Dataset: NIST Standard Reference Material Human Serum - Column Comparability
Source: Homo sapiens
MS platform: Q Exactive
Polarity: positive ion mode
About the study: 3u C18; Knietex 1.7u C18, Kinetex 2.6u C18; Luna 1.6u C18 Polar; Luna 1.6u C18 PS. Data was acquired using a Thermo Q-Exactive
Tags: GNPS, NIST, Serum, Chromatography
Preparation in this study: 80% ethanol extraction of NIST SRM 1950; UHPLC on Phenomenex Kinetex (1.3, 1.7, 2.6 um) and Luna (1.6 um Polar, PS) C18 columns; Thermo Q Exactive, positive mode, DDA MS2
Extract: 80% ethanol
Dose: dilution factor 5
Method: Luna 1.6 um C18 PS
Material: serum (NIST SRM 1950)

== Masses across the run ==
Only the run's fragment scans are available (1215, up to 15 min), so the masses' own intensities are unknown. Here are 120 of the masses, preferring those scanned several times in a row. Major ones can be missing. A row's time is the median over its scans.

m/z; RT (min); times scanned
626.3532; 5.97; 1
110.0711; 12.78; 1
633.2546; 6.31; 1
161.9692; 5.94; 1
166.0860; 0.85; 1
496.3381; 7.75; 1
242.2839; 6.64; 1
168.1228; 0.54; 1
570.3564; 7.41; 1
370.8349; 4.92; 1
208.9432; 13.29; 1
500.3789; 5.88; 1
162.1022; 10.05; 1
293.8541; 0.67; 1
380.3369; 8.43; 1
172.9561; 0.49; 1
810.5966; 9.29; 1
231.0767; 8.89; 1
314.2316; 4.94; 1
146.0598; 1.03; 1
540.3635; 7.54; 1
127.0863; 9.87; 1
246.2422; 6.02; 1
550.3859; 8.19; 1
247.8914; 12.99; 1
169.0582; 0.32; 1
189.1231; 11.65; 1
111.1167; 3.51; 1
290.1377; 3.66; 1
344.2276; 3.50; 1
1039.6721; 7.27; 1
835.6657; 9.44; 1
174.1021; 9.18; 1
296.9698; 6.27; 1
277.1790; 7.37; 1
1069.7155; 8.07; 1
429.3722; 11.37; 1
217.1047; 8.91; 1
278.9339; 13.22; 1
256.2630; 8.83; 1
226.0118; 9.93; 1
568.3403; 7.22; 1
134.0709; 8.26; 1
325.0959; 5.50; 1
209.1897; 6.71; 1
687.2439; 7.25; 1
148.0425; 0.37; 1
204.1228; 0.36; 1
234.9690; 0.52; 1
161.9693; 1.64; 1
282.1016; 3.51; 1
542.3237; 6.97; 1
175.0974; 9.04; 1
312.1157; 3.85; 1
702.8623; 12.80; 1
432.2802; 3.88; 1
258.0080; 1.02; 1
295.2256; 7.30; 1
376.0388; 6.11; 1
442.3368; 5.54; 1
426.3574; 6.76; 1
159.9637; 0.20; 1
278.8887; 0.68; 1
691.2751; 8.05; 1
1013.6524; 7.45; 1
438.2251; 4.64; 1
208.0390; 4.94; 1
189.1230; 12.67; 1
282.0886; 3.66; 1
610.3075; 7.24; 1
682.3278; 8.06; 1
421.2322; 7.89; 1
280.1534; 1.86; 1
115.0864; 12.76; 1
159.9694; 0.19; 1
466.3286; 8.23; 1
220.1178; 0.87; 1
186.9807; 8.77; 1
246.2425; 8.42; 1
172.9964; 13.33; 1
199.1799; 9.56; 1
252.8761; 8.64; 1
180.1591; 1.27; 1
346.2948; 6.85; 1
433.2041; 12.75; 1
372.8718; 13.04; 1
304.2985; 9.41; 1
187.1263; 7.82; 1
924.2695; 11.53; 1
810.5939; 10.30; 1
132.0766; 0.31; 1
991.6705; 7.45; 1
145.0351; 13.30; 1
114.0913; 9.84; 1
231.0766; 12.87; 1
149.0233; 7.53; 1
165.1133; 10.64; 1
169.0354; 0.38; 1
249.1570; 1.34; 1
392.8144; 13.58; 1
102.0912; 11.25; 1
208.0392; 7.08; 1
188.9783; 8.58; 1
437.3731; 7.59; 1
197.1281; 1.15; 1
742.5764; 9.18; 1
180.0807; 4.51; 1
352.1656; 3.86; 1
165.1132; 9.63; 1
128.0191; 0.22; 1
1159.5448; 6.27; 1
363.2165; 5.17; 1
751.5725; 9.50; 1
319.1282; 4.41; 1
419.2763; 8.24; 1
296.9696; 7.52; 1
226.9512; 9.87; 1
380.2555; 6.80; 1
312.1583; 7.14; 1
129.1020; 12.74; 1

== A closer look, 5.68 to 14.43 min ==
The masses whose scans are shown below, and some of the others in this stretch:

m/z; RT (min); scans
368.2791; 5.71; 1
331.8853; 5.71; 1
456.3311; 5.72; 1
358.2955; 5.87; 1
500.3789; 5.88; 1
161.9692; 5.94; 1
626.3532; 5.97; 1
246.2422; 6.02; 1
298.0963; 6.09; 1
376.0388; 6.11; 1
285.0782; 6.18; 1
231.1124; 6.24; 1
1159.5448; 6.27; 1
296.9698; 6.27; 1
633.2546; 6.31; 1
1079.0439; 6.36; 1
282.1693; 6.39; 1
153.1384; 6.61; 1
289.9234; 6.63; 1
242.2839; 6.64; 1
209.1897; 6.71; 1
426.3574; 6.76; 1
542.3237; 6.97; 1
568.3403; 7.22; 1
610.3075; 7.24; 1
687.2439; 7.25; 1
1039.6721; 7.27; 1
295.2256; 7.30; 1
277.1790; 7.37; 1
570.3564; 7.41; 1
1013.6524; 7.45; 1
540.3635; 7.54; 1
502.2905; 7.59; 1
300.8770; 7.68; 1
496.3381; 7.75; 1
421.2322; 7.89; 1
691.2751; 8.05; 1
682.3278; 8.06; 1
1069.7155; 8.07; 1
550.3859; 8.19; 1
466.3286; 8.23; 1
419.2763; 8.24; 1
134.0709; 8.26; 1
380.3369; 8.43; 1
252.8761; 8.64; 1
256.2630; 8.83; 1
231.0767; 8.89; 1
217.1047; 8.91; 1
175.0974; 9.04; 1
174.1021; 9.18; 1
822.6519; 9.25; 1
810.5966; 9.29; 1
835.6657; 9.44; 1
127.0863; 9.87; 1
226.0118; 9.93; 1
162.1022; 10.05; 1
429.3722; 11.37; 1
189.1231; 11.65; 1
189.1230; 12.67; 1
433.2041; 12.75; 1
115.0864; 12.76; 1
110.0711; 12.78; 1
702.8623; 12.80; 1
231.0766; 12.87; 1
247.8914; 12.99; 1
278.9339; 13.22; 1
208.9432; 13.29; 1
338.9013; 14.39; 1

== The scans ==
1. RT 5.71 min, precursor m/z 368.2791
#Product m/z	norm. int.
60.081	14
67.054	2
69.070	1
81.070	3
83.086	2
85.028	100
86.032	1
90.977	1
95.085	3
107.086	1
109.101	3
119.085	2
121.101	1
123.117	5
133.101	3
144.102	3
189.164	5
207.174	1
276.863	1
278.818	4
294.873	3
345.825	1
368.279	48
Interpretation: Ion formula C21H38NO4+; adduct and structure open.

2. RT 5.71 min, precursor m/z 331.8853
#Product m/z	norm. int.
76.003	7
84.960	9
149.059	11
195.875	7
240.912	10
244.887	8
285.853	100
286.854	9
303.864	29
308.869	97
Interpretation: Likely inorganic or metal-containing ion.

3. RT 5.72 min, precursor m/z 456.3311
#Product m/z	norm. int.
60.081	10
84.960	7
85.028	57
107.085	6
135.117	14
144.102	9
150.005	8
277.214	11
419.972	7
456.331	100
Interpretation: Assigned ions: 135.117 C10H15+, 85.028 C4H5O2+, 60.081 C3H10N+. [M+H]+ of CAR 18:2;O2, C25H45NO6 (rule-based lipid annotation).

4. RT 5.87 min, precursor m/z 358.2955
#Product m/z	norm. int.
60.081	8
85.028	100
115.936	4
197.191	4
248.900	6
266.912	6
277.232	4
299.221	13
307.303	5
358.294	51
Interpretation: Fragments: 299.221 C17H31O4+, 85.028 C4H5O2+. Fragments are those of a acylcarnitine. Mass fits CAR 13:0, C20H39NO4, as [M+H]+.

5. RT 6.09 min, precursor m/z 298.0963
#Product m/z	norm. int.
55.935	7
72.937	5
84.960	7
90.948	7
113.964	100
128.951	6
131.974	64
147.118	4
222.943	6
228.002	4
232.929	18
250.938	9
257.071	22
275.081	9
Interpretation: No formula scored well. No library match.

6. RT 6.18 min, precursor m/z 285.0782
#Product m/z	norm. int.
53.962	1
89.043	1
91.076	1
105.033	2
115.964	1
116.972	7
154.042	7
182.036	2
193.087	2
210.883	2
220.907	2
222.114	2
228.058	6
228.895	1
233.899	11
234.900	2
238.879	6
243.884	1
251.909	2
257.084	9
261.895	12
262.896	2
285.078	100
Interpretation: Precursor loses CO to 257.084. Likely formula C16H13ClN2O ([M+H]+, ion C16H14ClN2O+).

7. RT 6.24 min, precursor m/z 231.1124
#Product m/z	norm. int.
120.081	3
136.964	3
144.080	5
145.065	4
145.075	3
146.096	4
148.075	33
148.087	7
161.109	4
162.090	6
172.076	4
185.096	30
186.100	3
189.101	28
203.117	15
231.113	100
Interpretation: Ion formula C13H15N2O2+; adduct and structure open.

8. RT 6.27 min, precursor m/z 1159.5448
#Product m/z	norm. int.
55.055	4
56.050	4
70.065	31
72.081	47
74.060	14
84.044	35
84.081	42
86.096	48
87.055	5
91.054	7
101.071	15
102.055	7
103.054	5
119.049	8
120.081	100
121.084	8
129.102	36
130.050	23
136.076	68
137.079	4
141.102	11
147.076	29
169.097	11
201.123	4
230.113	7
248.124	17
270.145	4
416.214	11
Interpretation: No formula scored well. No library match.

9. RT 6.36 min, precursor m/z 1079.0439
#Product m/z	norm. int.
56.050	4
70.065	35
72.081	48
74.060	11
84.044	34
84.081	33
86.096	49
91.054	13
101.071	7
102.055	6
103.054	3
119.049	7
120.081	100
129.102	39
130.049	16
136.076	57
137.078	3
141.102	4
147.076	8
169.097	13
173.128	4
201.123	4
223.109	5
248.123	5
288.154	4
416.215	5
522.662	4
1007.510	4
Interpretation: No formula scored well. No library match.

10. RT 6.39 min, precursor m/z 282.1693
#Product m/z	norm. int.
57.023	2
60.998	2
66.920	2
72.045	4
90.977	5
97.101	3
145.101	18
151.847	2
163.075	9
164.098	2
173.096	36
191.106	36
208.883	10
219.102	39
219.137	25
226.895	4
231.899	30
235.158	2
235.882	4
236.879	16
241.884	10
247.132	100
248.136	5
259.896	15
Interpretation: Likely formula C15H20O4 ([M+NH4]+, ion C15H24NO4+).
Candidates for C15H20O4 [M+NH4]+, with the chance of each:
- 2-[4-(3-ethoxy-2-methyl-3-oxopropyl)phenyl]propanoic acid, CCOC(=O)C(C)Cc1ccc(C(C)C(=O)O)cc1 (0.23)
- something else (0.77)

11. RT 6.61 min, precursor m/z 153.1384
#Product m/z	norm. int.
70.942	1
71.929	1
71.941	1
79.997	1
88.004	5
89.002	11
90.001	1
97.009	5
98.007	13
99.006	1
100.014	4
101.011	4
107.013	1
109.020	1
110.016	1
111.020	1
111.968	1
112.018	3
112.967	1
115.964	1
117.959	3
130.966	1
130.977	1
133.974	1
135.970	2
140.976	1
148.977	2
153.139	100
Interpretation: Ion formula probably C9H17N2+. Another ion of the same compound would help confirm this.

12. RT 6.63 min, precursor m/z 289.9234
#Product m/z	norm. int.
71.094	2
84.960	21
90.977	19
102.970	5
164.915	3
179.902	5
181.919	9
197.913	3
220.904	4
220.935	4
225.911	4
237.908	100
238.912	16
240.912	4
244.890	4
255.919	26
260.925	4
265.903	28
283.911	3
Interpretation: Likely inorganic or metal-containing ion.

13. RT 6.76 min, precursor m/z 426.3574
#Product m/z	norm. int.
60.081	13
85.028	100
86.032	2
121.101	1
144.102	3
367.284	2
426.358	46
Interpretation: Level 3: CAR 18:1 | C25H47NO4 | [M+H]+.

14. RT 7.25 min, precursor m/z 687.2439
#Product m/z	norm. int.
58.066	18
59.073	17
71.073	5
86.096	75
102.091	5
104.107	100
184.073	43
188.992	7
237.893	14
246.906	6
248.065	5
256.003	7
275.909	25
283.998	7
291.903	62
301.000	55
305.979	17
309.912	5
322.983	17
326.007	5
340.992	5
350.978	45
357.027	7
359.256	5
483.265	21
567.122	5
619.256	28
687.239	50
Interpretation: No formula scored well. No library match.

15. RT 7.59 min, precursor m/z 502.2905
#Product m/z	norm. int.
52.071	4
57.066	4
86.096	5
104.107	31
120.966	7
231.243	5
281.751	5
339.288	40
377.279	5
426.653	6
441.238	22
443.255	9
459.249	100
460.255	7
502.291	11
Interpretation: Peaks explained: 459.249 C21H41NaO7P+, 443.255 C23H40O6P+, 441.238 C21H39NaO6P+, 104.107 C5H14NO+. Likely the lipid LPE 18:1 (C23H46NO7P, [M+Na]+).

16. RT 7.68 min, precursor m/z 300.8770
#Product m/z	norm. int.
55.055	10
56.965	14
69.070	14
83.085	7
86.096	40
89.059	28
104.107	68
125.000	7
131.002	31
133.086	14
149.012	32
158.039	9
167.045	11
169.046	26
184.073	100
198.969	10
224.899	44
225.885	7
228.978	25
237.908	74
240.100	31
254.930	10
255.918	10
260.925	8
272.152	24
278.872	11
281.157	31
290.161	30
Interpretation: No formula scored well. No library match.

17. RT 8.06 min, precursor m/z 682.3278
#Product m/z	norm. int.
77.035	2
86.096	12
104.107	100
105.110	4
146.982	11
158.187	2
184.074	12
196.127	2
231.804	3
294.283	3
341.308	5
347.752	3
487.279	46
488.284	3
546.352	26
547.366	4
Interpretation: No formula scored well. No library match.

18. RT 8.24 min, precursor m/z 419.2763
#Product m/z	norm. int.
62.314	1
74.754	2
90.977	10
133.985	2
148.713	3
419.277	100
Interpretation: Ion formula C23H40NaO5+; adduct and structure open. Another ion of the same compound would help confirm this.

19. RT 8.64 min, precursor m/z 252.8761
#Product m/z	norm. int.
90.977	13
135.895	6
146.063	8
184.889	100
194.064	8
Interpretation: Likely inorganic or metal-containing ion.

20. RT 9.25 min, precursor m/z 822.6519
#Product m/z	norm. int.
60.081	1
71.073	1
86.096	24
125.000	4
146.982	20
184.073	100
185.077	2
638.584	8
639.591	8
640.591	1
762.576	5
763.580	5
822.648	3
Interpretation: Ion formula probably C46H91N2NaO6P+. The selected precursor is its M+1 isotope peak.

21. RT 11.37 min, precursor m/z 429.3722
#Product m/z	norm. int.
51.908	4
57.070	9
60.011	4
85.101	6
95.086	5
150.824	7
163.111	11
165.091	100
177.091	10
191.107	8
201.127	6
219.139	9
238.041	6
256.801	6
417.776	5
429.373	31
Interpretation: Peaks explained: 177.091 C11H13O2+, 165.091 C10H13O2+, 163.111 C11H15O+. Ion formula probably C29H49O2+.

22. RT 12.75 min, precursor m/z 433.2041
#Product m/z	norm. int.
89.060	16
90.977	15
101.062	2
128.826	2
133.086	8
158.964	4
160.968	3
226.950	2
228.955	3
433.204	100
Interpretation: No formula scored well. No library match.

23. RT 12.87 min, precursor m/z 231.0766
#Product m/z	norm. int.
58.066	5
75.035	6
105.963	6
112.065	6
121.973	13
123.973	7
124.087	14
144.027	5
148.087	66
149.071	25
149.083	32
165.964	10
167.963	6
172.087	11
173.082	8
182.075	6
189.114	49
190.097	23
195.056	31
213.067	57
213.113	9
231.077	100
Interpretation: Precursor loses H2O to 213.067, 2 H2O to 195.056. No formula scored well. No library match.

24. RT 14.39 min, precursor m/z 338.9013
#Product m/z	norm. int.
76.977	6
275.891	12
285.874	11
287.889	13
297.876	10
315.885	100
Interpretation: Likely inorganic or metal-containing ion.

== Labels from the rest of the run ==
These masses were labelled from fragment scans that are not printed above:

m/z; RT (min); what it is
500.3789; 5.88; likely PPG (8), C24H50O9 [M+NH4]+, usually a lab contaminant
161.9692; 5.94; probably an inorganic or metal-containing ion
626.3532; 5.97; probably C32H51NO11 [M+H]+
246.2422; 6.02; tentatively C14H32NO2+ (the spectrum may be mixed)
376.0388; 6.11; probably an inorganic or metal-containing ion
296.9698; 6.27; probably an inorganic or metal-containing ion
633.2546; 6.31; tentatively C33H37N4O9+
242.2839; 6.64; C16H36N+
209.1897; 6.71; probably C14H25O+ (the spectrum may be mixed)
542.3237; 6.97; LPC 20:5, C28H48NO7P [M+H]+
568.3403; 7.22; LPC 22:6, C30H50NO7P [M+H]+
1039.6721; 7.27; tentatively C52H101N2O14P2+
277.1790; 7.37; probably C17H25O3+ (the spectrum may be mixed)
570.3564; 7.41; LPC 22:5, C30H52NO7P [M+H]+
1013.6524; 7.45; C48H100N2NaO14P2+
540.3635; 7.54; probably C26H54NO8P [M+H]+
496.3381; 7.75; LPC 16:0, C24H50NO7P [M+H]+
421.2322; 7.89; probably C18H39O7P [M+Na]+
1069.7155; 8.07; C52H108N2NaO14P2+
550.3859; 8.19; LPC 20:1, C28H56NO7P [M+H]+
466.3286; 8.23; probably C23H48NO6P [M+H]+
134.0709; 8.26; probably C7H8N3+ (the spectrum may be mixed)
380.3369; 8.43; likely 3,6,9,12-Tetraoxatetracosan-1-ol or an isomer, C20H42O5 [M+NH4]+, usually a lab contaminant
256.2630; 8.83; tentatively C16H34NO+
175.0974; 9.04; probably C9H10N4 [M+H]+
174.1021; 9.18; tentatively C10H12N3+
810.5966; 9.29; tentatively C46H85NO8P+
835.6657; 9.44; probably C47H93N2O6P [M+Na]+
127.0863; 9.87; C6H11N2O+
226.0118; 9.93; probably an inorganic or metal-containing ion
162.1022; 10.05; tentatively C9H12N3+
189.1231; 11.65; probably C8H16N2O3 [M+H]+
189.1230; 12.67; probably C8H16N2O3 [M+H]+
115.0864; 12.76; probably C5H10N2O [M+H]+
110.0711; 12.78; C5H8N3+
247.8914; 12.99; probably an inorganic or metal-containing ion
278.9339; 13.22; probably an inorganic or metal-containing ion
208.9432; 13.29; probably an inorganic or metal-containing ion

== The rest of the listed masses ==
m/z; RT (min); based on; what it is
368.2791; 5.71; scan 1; C21H38NO4+
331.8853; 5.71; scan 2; probably an inorganic or metal-containing ion
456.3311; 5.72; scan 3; CAR 18:2;O2, C25H45NO6 [M+H]+
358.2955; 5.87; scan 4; CAR 13:0, C20H39NO4 [M+H]+
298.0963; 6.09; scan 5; unknown
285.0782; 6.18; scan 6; probably C16H13ClN2O [M+H]+
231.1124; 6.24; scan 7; C13H15N2O2+
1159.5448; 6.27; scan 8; unknown
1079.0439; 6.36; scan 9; unknown
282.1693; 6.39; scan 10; probably C15H20O4 [M+NH4]+
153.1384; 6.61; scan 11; tentatively C9H17N2+
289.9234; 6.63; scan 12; probably an inorganic or metal-containing ion
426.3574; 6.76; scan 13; CAR 18:1, C25H47NO4 [M+H]+
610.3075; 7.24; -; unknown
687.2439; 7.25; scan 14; unknown
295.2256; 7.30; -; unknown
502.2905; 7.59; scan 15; likely LPE 18:1, C23H46NO7P [M+Na]+
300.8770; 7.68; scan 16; unknown
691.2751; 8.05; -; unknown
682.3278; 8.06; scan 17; unknown
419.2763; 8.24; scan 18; probably C23H40NaO5+
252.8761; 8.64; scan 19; probably an inorganic or metal-containing ion
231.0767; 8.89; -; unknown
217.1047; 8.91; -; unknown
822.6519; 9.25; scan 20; perhaps an isotope peak of C46H91N2NaO6P+
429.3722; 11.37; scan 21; tentatively C29H49O2+
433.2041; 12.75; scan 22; unknown
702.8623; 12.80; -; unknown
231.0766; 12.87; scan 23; unknown
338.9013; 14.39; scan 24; probably an inorganic or metal-containing ion